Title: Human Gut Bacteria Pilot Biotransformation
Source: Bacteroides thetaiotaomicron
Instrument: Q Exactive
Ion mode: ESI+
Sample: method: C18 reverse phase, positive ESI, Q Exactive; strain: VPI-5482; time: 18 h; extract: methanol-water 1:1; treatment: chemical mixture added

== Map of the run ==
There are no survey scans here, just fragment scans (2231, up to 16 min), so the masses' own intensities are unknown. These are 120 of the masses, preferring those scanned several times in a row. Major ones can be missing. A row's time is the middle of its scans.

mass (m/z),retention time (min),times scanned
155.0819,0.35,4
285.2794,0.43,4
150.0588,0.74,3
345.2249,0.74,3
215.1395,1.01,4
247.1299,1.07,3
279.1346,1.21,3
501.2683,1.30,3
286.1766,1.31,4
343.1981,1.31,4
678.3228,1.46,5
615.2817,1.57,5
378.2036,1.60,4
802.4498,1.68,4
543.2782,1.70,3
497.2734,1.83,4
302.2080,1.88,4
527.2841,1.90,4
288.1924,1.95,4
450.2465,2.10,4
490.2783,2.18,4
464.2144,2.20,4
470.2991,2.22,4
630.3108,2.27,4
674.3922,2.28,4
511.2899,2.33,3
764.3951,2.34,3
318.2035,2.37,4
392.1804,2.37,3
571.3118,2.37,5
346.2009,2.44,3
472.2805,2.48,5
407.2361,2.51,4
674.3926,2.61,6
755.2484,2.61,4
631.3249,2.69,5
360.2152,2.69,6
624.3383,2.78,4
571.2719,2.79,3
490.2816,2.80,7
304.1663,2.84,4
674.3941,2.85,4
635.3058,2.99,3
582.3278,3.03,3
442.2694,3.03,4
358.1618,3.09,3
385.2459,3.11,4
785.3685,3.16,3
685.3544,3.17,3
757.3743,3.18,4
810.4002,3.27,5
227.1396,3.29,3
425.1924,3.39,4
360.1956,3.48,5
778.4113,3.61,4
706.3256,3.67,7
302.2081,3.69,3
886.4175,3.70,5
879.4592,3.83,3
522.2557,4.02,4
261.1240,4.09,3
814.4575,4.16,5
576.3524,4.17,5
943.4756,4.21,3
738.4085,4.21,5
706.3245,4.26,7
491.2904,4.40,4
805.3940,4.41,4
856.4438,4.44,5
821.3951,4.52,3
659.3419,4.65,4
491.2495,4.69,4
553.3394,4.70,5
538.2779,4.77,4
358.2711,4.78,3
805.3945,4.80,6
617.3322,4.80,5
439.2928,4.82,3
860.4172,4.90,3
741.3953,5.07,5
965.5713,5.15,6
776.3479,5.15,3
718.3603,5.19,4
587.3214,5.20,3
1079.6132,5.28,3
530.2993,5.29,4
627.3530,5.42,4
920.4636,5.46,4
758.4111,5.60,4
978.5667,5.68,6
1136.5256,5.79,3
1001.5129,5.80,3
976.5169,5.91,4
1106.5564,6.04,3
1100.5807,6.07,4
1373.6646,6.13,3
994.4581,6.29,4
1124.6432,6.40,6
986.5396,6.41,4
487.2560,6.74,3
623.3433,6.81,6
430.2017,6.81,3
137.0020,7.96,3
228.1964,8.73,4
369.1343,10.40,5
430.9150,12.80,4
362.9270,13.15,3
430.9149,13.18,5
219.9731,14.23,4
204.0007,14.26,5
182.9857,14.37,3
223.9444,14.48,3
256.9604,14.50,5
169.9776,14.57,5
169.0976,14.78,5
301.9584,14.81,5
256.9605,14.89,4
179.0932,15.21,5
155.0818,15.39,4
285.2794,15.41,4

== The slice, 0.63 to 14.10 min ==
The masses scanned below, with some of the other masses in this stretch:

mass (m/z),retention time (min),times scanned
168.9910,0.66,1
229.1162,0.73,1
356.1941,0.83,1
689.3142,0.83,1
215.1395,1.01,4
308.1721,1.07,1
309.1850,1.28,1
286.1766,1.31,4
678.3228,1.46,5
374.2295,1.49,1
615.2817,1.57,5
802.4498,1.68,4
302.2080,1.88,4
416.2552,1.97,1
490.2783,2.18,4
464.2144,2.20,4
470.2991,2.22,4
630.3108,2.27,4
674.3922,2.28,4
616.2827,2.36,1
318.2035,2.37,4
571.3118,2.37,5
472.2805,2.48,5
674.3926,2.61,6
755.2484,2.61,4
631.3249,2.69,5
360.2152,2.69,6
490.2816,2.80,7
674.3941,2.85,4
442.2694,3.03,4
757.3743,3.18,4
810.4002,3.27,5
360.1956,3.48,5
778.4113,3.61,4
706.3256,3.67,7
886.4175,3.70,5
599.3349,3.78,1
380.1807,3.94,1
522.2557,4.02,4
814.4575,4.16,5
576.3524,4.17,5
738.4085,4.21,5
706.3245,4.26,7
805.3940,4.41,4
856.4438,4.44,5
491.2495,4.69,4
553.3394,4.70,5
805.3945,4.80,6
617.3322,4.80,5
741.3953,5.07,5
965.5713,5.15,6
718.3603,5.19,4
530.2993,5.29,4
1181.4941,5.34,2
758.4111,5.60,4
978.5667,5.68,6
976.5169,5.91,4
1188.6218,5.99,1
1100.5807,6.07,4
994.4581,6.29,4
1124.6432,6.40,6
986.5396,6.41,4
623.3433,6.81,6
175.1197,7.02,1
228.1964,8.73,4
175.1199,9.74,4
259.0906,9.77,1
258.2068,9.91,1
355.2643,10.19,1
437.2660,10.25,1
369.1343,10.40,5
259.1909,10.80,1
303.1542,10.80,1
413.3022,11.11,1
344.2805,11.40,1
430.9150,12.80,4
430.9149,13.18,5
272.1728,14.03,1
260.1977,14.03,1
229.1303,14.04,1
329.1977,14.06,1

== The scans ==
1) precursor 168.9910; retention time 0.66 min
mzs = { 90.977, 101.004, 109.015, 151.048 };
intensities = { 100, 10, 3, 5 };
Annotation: Best ion formula, uncertain: C4H10OPS2+.
Possible structures for C4H11O2PS2 [M+H-H2O]+ (probability):
- diethyl dithiophosphate, CCOP(=S)(S)OCC (0.29)
- other (0.71)

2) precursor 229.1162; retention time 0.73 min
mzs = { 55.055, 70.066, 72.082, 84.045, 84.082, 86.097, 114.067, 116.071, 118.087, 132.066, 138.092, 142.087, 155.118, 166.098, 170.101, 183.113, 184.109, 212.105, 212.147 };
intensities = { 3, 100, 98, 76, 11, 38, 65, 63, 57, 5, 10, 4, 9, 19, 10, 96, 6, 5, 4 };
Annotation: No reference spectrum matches. No confident formula. Fragments with one fitting formula: 132.066 C5H10NO3+, 118.087 C5H12NO2+, 116.071 C5H10NO2+, 86.097 C5H12N+, 84.082 C5H10N+.

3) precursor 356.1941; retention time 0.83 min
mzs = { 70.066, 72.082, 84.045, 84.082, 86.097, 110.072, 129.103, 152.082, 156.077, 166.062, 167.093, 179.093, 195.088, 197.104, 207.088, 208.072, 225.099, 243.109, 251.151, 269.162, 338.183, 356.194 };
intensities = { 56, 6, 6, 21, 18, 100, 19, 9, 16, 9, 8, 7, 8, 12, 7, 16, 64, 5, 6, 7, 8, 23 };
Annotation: C15H26N5O5+; most likely C15H25N5O5 as [M+H]+. No structure assigned.
Peaks:
- 70.066 C4H8N+
- 72.082 C4H10N+
- 84.045 C4H6NO+
- 84.082 C5H10N+
- 86.097 C5H12N+
- 110.072 C5H8N3+
- 129.103 C6H13N2O+
- 152.082 C7H10N3O+
- 156.077 C6H10N3O2+
- 166.062 C7H8N3O2+
- 167.093 C7H11N4O+
- 179.093 C8H11N4O+
- 195.088 C8H11N4O2+
- 197.104 C8H13N4O2+
- 207.088 C9H11N4O2+
- 208.072 C9H10N3O3+
- 225.099 C9H13N4O3+
- 243.109 C9H15N4O4+
- 251.151 C12H19N4O2+
- 269.162 C12H21N4O3+ (C3H5NO2 lost)
- 338.183 C15H24N5O4+ (H2O lost)
- 356.194 C15H26N5O5+ precursor
Possible structures for C15H25N5O5 [M+H]+ (probability):
- CCC(C)C(NC(=O)C(Cc1cnc[nH]1)NC(=O)C(N)CO)C(=O)O (0.11)
- CC(C)CC(NC(=O)C(Cc1cnc[nH]1)NC(=O)C(N)CO)C(=O)O (0.04)
- other (0.85)

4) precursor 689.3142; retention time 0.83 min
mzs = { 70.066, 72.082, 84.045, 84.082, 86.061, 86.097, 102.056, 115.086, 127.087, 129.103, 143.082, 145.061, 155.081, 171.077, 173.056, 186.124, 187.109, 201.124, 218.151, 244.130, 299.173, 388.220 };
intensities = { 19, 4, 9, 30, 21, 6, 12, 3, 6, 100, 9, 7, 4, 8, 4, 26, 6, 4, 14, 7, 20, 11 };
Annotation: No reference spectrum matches. No confident formula. Fragments with one fitting formula: 171.077 C7H11N2O3+, 145.061 C5H9N2O3+, 143.082 C6H11N2O2+, 129.103 C6H13N2O+, 127.087 C6H11N2O+, 102.056 C4H8NO2+, 86.061 C4H8NO+, 84.082 C5H10N+, 84.045 C4H6NO+.

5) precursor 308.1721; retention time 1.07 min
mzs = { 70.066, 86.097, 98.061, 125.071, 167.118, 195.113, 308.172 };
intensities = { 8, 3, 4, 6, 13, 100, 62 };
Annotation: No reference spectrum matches. Formula candidates: C14H22N5O3+, score 0.40. Fragments with one fitting formula: 167.118 C9H15N2O+, 125.071 C6H9N2O+.

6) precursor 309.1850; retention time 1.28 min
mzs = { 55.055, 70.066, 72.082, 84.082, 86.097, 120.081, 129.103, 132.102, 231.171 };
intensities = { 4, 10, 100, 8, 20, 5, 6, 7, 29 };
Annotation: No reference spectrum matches. No confident formula. Fragments with one fitting formula: 132.102 C6H14NO2+, 129.103 C6H13N2O+, 86.097 C5H12N+, 84.082 C5H10N+.

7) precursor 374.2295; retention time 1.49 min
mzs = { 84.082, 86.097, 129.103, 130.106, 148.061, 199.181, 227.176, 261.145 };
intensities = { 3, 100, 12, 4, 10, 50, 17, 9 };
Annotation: Tentatively Ile-Ile-Glu, CCC(C)C(N)C(=O)NC(C(=O)NC(CCC(=O)O)C(=O)O)C(C)CC or a related isomer (C17H31N3O6, [M+H]+).
Peaks:
- 86.097 C5H12N+
- 129.103 C6H13N2O+
- 148.061 C5H10NO4+
- 199.181 C11H23N2O+
- 227.176 C12H23N2O2+
- 261.145 C11H21N2O5+
Possible structures for C17H31N3O6 [M+H]+ (probability):
- Ile-Ile-Glu, CCC(C)C(N)C(=O)NC(C(=O)NC(CCC(=O)O)C(=O)O)C(C)CC (0.17)
- Leu-Leu-Glu, CC(C)CC(N)C(=O)NC(CC(C)C)C(=O)NC(CCC(=O)O)C(=O)O (0.10)
- Ile-Leu-Glu, CCC(C)C(N)C(=O)NC(CC(C)C)C(=O)NC(CCC(=O)O)C(=O)O (0.07)
- Leu-Ile-Glu, CCC(C)C(NC(=O)C(N)CC(C)C)C(=O)NC(CCC(=O)O)C(=O)O (0.05)
- other (0.61)

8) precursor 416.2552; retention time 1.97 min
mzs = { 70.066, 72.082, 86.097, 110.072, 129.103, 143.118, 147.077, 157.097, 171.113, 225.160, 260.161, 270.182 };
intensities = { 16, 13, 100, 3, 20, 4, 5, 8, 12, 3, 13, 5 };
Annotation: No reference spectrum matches. Formula candidates: C23H34N3O4+, score 0.42. Fragments with one fitting formula: 171.113 C8H15N2O2+, 157.097 C7H13N2O2+, 147.077 C5H11N2O3+, 129.103 C6H13N2O+, 86.097 C5H12N+.

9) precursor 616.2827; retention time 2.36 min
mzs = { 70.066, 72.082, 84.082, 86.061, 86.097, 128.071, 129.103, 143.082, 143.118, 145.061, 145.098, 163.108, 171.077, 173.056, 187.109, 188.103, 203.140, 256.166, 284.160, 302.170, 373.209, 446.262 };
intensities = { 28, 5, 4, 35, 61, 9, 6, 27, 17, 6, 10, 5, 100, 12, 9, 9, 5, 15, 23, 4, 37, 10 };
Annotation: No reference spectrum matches. No confident formula. Fragments with one fitting formula: 173.056 C6H9N2O4+, 171.077 C7H11N2O3+, 145.098 C6H13N2O2+, 145.061 C5H9N2O3+, 143.118 C7H15N2O+, 143.082 C6H11N2O2+, 129.103 C6H13N2O+, 128.071 C6H10NO2+, 86.097 C5H12N+, 86.061 C4H8NO+.

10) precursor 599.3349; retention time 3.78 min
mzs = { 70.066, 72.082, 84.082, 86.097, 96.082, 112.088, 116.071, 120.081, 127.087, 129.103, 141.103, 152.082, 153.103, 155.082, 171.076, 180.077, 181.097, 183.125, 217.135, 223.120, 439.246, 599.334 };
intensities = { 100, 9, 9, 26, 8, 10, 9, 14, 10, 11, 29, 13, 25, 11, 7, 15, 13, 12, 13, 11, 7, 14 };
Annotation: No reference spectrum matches. No confident formula. Fragments with one fitting formula: 171.076 C7H11N2O3+, 155.082 C7H11N2O2+, 153.103 C8H13N2O+, 152.082 C7H10N3O+, 141.103 C7H13N2O+, 129.103 C6H13N2O+, 127.087 C6H11N2O+, 120.081 C8H10N+, 116.071 C5H10NO2+, 112.088 C5H10N3+, 96.082 C6H10N+, 86.097 C5H12N+, 84.082 C5H10N+.

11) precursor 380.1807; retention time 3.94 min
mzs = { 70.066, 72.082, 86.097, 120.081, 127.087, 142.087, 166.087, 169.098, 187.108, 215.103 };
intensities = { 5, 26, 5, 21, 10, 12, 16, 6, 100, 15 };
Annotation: Tentatively Asp-Val-Phe, CC(C)C(NC(=O)C(N)CC(=O)O)C(=O)NC(Cc1ccccc1)C(=O)O or a related isomer (C18H25N3O6, [M+H]+). Likely class: Polypeptides.
Peaks:
- 70.066 C4H8N+
- 72.082 C4H10N+
- 86.097 C5H12N+
- 120.081 C8H10N+
- 127.087 C6H11N2O+
- 142.087 C7H12NO2+
- 166.087 C9H12NO2+
- 169.098 C8H13N2O2+
- 187.108 C8H15N2O3+
- 215.103 C9H15N2O4+

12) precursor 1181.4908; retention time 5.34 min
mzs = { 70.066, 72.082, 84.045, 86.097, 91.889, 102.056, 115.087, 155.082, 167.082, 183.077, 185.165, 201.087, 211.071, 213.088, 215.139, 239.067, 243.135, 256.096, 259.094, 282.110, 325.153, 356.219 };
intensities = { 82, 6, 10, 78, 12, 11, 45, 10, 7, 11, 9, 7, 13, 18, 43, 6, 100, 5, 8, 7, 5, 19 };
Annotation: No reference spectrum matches. No confident formula. Fragments with one fitting formula: 155.082 C7H11N2O2+, 115.087 C5H11N2O+, 102.056 C4H8NO2+, 86.097 C5H12N+, 84.045 C4H6NO+.

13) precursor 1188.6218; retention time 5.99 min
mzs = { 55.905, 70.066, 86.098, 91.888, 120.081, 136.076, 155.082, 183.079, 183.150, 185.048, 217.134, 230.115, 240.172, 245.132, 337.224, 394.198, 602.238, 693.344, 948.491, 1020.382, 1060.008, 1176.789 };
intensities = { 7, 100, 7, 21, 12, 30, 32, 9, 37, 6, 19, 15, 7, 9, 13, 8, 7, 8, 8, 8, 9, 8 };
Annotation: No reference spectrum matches. No confident formula. Fragments with one fitting formula: 155.082 C7H11N2O2+, 136.076 C8H10NO+, 120.081 C8H10N+.

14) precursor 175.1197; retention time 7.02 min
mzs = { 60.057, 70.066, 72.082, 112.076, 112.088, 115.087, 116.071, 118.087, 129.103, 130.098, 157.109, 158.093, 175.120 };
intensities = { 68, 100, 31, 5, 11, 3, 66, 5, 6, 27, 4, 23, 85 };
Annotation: Tentatively Arginine, NC(N)=NCCCC(N)C(=O)O or a related isomer (C6H14N4O2, [M+H]+). Likely class: Carboxylic acids and derivatives.
Peaks:
- 70.066 C4H8N+
- 72.082 C4H10N+
- 112.088 C5H10N3+ (CH5NO2 lost)
- 116.071 C5H10NO2+ (CH5N3 lost)
- 118.087 C5H12NO2+ (CH3N3 lost)
- 130.098 C5H12N3O+ (CH3NO lost)
- 158.093 C6H12N3O2+ (NH3 lost)
- 175.120 C6H15N4O2+ precursor
Possible structures for C6H14N4O2 [M+H]+ (probability):
- Arginine, NC(N)=NCCCC(N)C(=O)O (0.35)
- other (0.65)

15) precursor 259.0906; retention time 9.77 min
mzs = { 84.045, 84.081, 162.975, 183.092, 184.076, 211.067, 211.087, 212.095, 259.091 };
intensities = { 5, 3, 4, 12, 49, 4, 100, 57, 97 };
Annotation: C14H15N2OS+ fits the precursor's mass; [M+H]+ of C14H14N2OS. Structure not assigned.
Peaks:
- 84.045 C4H6NO+
- 183.092 C12H11N2+ (C2H4OS lost)
- 184.076 C12H10NO+ (C2H5NS lost)
- 211.087 C13H11N2O+ (CH4S lost)
- 212.095 C13H12N2O+•
- 259.091 C14H15N2OS+ precursor

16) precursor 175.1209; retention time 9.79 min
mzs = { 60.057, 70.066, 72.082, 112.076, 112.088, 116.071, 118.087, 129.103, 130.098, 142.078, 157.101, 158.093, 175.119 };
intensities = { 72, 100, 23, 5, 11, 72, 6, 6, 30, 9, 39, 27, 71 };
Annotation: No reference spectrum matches. No confident formula. Fragments with one fitting formula: 158.093 C6H12N3O2+, 130.098 C5H12N3O+, 129.103 C6H13N2O+, 118.087 C5H12NO2+, 116.071 C5H10NO2+, 112.088 C5H10N3+.

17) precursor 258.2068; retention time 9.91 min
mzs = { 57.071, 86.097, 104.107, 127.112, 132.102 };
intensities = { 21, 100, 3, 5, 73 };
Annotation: C14H28NO3+; most likely C14H27NO3 as [M+H]+. No structure assigned. Likely class: Carboxylic acids and derivatives.
Peaks:
- 57.071 C4H9+
- 86.097 C5H12N+
- 127.112 C8H15O+
- 132.102 C6H14NO2+
Possible structures for C14H27NO3 [M+H]+ (probability):
- Leu-C8:0, CCCCCCCC(=O)NC(CC(C)C)C(=O)O (0.14)
- 3-methyl-2-(octanoylamino)pentanoic acid, CCCCCCCC(=O)NC(C(=O)O)C(C)CC (in silico) (0.06)
- other (0.80)

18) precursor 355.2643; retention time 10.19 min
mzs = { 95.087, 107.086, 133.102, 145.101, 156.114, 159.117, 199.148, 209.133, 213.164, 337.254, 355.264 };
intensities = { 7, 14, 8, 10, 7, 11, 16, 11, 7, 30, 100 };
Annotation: The ion is C24H35O2+. Likely class: Steroids and steroid derivatives.
Peaks:
- 95.087 C7H11+
- 107.086 C8H11+
- 133.102 C10H13+
- 145.101 C11H13+
- 159.117 C12H15+
- 199.148 C15H19+
- 209.133 C16H17+
- 213.164 C16H21+
- 337.254 C24H33O+ (H2O lost)
- 355.264 C24H35O2+ precursor

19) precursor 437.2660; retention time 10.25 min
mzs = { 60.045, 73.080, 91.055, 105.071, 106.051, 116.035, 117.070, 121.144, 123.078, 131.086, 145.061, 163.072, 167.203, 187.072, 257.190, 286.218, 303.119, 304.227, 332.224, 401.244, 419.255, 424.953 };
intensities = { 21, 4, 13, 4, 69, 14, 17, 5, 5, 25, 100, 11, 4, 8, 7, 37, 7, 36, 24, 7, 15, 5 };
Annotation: The ion is C23H37N2O6+. Likely class: Carboxylic acids and derivatives.
Peaks:
- 60.045 C2H6NO+
- 91.055 C7H7+
- 105.071 C8H9+
- 106.051 C3H8NO3+
- 116.035 C4H6NO3+
- 117.070 C9H9+
- 123.078 C3H11N2O3+
- 131.086 C10H11+
- 145.061 C5H9N2O3+
- 163.072 C5H11N2O4+
- 187.072 C7H11N2O4+
- 286.218 C19H28NO+
- 332.224 C20H30NO3+
- 401.244 C23H33N2O4+ (2 H2O lost)
- 419.255 C23H35N2O5+ (H2O lost)

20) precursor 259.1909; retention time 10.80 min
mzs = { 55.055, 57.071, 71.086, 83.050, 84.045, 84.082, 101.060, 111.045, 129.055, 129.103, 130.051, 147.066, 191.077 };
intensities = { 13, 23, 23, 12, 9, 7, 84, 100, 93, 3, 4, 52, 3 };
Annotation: [M+H]+ of C14H26O4; probably Mono(2-ethylhexyl) adipate, CCCCC(CC)COC(=O)CCCCC(=O)O or a near isomer. Likely class: Fatty Acyls.
Peaks:
- 55.055 C4H7+
- 57.071 C4H9+
- 71.086 C5H11+
- 83.050 C5H7O+
- 101.060 C5H9O2+
- 111.045 C6H7O2+
- 129.055 C6H9O3+
- 147.066 C6H11O4+
Possible structures for C14H26O4 [M+H]+ (probability):
- Mono(2-ethylhexyl) adipate, CCCCC(CC)COC(=O)CCCCC(=O)O (0.40)
- Diisobutyl adipate, CC(C)COC(=O)CCCCC(=O)OCC(C)C (0.04)
- other (0.56)

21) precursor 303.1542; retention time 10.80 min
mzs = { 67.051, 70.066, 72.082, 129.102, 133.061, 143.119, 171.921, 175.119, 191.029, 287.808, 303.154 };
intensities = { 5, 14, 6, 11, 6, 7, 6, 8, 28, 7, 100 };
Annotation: Elutes with scan 20, and together they fit one molecule, C14H26O4, as [M+H]+ there and [M+2Na-H]+ here. Going by this scan only: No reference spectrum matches. No confident formula. Fragments with one fitting formula: 143.119 C7H15N2O+, 129.102 C6H13N2O+.

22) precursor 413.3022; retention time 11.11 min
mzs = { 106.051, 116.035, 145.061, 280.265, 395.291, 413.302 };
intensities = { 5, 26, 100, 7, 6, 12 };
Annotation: The ion is C22H41N2O5+. Another ion of the same compound would help confirm this.
Peaks:
- 106.051 C3H8NO3+
- 116.035 C4H6NO3+
- 145.061 C5H9N2O3+
- 280.265 C18H34NO+
- 395.291 C22H39N2O4+ (H2O lost)
- 413.302 C22H41N2O5+ precursor

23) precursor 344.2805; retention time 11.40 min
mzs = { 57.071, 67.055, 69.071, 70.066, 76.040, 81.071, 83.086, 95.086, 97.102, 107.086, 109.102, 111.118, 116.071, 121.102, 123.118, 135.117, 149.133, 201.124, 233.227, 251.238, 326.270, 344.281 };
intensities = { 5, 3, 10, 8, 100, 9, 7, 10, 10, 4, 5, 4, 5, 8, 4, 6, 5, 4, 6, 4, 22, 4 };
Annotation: The ion is C19H38NO4+. Likely class: Carboxylic acids and derivatives.
Peaks:
- 57.071 C4H9+
- 69.071 C5H9+
- 70.066 C4H8N+
- 76.040 C2H6NO2+
- 81.071 C6H9+
- 83.086 C6H11+
- 95.086 C7H11+
- 97.102 C7H13+
- 109.102 C8H13+
- 116.071 C5H10NO2+
- 121.102 C9H13+
- 135.117 C10H15+
- 149.133 C11H17+
- 233.227 C17H29+
- 251.238 C17H31O+ (C2H7NO3 lost)
- 326.270 C19H36NO3+ (H2O lost)
- 344.281 C19H38NO4+ precursor

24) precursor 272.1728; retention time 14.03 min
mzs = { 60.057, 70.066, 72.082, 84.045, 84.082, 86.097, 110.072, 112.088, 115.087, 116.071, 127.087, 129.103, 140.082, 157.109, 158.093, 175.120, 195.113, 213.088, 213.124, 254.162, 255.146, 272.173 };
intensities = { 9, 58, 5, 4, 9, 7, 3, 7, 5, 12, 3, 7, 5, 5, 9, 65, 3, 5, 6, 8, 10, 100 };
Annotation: Tentatively Prolylarginine, N=C(N)NCCCC(NC(=O)C1CCCN1)C(=O)O or a related isomer (C11H21N5O3, [M+H]+). Likely class: Carboxylic acids and derivatives.
Peaks:
- 70.066 C4H8N+
- 72.082 C4H10N+
- 84.045 C4H6NO+
- 84.082 C5H10N+
- 86.097 C5H12N+
- 110.072 C5H8N3+
- 112.088 C5H10N3+
- 115.087 C5H11N2O+
- 116.071 C5H10NO2+
- 127.087 C6H11N2O+
- 129.103 C6H13N2O+
- 140.082 C6H10N3O+
- 157.109 C6H13N4O+
- 158.093 C6H12N3O2+
- 175.120 C6H15N4O2+ (C5H7NO lost)
- 195.113 C10H15N2O2+ (CH7N3O lost)
- 213.124 C10H17N2O3+ (CH5N3 lost)
- 254.162 C11H20N5O2+ (H2O lost)
- 255.146 C11H19N4O3+ (NH3 lost)
- 272.173 C11H22N5O3+ precursor

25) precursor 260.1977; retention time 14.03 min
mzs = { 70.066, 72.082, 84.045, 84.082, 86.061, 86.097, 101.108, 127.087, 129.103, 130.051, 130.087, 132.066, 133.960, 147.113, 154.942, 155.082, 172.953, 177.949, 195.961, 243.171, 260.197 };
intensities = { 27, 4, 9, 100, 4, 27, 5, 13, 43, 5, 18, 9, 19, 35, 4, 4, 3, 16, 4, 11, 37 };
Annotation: Tentatively H-Lys-Leu-OH, CC(C)CC(NC(=O)C(N)CCCCN)C(=O)O or a related isomer (C12H25N3O3, [M+H]+). Likely class: Carboxylic acids and derivatives.
Peaks:
- 70.066 C4H8N+
- 72.082 C4H10N+
- 84.045 C4H6NO+
- 84.082 C5H10N+
- 86.097 C5H12N+
- 101.108 C5H13N2+
- 127.087 C6H11N2O+
- 129.103 C6H13N2O+
- 130.051 C5H8NO3+
- 130.087 C6H12NO2+
- 132.066 C5H10NO3+
- 147.113 C6H15N2O2+
- 243.171 C12H23N2O3+ (NH3 lost)
- 260.197 C12H26N3O3+ precursor

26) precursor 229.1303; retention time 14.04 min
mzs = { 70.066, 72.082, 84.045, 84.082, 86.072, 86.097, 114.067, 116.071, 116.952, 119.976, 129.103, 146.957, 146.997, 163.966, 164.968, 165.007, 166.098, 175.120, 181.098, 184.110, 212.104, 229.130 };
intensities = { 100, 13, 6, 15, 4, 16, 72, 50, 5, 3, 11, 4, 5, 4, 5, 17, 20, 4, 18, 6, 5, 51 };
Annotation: Likely CC1NC(=NCCCC(N)C(=O)O)N=C1O (C9H16N4O3, [M+H]+). Likely class: Carboxylic acids and derivatives.
Peaks:
- 70.066 C4H8N+
- 72.082 C4H10N+
- 84.045 C4H6NO+
- 84.082 C5H10N+
- 86.097 C5H12N+
- 114.067 C4H8N3O+ (*N=C1N=C(O)C(C)N1)
- 116.071 C5H10NO2+ (*CCCC(N)C(=O)O)
- 129.103 C6H13N2O+
- 166.098 C8H12N3O+ (CH5NO2 lost)
- 175.120 C6H15N4O2+ (C3H2O lost)
- 184.110 C8H14N3O2+ (CH3NO lost)
- 212.104 C9H14N3O3+ (NH3 lost)
- 229.130 C9H17N4O3+ precursor
Possible structures for C9H16N4O3 [M+H]+ (probability):
- CC1NC(=NCCCC(N)C(=O)O)N=C1O (0.84)
- other (0.16)

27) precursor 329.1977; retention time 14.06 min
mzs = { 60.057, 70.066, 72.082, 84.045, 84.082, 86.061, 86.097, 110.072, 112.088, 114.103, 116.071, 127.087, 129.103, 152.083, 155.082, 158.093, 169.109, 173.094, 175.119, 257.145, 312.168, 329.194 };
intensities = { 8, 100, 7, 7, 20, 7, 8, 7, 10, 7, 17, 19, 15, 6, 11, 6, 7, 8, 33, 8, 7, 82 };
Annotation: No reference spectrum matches. No confident formula. Fragments with one fitting formula: 169.109 C7H13N4O+, 158.093 C6H12N3O2+, 155.082 C7H11N2O2+, 152.083 C7H10N3O+, 129.103 C6H13N2O+, 127.087 C6H11N2O+, 116.071 C5H10NO2+, 114.103 C5H12N3+, 84.082 C5H10N+, 84.045 C4H6NO+.

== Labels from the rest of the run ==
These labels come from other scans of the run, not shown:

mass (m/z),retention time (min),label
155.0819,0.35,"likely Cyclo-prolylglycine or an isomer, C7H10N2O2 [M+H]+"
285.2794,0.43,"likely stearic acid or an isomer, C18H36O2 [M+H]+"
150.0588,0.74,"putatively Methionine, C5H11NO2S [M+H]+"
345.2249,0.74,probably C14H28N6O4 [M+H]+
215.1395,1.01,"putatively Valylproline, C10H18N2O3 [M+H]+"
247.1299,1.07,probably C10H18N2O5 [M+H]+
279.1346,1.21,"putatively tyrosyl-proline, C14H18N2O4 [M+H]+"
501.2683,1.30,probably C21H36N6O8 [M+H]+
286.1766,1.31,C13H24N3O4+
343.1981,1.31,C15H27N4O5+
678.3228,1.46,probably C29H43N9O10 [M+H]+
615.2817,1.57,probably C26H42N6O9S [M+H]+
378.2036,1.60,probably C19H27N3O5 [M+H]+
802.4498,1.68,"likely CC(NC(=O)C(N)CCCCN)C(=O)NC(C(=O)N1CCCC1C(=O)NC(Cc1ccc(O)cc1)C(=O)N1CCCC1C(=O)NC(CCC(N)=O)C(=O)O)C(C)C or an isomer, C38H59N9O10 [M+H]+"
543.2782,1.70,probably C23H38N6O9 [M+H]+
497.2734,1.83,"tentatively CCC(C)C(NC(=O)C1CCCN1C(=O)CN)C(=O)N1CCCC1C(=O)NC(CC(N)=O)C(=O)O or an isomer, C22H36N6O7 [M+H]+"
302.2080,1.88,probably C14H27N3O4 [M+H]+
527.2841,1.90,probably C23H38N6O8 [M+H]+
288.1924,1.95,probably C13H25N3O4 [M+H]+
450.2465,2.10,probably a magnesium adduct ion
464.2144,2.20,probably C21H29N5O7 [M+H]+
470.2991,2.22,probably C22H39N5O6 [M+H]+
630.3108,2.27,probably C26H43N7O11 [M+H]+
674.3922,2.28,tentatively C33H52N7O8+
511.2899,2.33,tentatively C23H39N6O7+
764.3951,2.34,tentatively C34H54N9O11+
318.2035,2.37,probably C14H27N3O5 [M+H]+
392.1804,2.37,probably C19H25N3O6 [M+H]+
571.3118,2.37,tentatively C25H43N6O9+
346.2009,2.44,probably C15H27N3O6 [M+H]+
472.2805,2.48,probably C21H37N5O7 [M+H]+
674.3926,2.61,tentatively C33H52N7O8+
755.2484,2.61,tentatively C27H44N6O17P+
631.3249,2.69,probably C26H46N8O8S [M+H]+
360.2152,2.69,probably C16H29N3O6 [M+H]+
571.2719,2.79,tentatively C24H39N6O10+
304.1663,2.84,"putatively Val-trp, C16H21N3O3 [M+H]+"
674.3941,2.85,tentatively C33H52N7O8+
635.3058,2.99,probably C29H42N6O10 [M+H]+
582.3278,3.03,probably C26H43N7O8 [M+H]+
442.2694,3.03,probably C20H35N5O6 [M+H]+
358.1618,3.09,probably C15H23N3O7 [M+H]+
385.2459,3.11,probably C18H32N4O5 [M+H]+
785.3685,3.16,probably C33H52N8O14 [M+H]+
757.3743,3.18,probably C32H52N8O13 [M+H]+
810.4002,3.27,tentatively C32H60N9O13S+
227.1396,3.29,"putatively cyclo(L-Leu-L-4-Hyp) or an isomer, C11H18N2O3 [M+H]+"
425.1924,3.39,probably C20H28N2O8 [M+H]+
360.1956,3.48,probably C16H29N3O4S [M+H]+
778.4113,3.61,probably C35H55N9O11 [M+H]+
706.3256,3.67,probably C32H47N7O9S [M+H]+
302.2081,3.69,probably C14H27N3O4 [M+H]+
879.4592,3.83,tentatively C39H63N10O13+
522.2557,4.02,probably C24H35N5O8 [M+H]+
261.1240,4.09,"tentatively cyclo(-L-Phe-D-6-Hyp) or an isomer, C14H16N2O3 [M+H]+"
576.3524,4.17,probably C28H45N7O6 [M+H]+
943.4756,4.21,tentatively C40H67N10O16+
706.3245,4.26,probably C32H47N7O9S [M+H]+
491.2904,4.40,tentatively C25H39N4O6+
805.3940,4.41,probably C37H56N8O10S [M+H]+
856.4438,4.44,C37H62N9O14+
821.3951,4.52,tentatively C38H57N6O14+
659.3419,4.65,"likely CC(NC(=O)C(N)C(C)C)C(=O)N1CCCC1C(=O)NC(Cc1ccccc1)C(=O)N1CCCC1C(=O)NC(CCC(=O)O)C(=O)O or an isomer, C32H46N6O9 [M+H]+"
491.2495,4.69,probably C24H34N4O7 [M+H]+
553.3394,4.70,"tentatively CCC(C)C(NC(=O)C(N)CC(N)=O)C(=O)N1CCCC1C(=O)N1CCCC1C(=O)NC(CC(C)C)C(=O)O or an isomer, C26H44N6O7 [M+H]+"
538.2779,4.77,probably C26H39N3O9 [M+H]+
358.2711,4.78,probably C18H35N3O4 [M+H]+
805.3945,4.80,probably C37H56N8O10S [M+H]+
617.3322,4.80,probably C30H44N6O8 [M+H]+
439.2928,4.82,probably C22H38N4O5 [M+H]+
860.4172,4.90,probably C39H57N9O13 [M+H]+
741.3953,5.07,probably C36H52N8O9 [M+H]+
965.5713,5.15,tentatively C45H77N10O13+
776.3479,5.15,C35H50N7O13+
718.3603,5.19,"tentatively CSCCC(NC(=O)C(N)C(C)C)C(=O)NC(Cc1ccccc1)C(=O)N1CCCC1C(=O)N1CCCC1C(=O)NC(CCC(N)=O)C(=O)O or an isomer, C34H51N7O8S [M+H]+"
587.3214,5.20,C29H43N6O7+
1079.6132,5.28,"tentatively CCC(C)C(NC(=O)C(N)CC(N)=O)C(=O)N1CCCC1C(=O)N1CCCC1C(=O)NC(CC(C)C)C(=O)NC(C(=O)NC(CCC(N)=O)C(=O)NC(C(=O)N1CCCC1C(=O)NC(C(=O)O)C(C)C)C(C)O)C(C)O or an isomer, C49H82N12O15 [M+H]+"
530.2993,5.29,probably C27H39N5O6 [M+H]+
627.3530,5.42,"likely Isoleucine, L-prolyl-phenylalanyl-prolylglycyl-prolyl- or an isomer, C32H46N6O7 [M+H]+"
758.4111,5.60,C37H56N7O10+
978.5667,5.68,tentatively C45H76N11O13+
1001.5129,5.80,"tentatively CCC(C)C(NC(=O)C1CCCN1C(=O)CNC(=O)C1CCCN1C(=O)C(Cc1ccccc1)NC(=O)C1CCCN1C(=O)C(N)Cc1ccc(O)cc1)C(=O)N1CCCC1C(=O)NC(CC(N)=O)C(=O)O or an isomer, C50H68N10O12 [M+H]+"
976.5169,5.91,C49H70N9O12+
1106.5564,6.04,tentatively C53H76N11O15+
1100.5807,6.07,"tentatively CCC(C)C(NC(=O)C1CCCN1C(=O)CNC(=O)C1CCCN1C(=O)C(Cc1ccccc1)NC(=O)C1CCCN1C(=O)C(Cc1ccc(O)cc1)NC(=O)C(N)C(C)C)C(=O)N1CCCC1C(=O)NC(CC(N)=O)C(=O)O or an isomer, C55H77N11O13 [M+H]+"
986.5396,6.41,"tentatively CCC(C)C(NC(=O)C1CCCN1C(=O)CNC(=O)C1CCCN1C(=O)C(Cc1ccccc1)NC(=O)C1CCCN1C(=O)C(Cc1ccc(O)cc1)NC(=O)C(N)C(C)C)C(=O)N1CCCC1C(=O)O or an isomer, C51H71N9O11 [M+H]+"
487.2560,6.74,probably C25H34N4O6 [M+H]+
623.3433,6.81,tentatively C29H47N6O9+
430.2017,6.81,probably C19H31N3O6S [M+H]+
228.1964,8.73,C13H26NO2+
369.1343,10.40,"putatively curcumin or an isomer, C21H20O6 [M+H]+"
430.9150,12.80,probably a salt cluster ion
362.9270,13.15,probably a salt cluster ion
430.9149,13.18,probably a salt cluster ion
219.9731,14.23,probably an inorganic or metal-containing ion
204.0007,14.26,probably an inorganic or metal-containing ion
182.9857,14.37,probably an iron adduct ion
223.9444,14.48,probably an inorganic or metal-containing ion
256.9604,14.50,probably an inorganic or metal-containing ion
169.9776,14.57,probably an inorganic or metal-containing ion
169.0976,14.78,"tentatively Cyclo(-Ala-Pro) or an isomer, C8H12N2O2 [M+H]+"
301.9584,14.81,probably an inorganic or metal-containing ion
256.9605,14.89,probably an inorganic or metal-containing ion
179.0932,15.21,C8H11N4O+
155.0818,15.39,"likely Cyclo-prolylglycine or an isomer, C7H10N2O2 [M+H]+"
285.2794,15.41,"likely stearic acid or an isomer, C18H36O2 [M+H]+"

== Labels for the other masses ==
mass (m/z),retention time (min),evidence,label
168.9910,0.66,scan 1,tentatively C4H10OPS2+
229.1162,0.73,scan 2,unassigned
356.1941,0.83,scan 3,probably C15H25N5O5 [M+H]+
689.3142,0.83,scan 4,unassigned
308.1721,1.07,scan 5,unassigned
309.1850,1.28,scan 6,unassigned
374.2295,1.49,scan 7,"tentatively Ile-Ile-Glu or an isomer, C17H31N3O6 [M+H]+"
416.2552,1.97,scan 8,unassigned
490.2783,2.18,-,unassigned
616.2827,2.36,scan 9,unassigned
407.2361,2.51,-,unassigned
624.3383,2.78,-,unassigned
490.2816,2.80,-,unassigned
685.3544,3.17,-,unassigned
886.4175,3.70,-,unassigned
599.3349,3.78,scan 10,unassigned
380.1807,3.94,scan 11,"tentatively Asp-Val-Phe or an isomer, C18H25N3O6 [M+H]+"
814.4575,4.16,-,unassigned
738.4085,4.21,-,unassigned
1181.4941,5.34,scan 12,unassigned
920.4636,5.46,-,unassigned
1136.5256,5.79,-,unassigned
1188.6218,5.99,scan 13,unassigned
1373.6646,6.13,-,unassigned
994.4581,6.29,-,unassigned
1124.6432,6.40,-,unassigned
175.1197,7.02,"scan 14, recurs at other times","tentatively Arginine or an isomer, C6H14N4O2 [M+H]+ (perhaps background, or a peak's tail)"
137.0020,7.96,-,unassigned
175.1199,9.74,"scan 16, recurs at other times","unassigned (perhaps background, or a peak's tail)"
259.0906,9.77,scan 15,probably C14H14N2OS [M+H]+
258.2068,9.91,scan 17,probably C14H27NO3 [M+H]+
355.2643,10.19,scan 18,C24H35O2+
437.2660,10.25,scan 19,C23H37N2O6+
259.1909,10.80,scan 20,"likely Mono(2-ethylhexyl) adipate or an isomer, C14H26O4 [M+H]+, usually a lab contaminant"
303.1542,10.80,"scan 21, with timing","probably [M+2Na-H]+ of the molecule that gives 259.1909 (likely Mono(2-ethylhexyl) adipate or an isomer), usually a lab contaminant"
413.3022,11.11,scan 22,probably C22H41N2O5+
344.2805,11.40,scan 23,C19H38NO4+
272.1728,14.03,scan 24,"tentatively Prolylarginine or an isomer, C11H21N5O3 [M+H]+"
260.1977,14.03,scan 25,"tentatively H-Lys-Leu-OH or an isomer, C12H25N3O3 [M+H]+"
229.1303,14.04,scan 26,"likely CC1NC(=NCCCC(N)C(=O)O)N=C1O, C9H16N4O3 [M+H]+"
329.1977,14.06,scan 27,unassigned

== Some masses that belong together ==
- At 10.80 min, 2 masses probably come from one molecule, likely Mono(2-ethylhexyl) adipate or an isomer (C14H26O4), usually a lab contaminant: 259.1909 [M+H]+ and 303.1542 [M+2Na-H]+.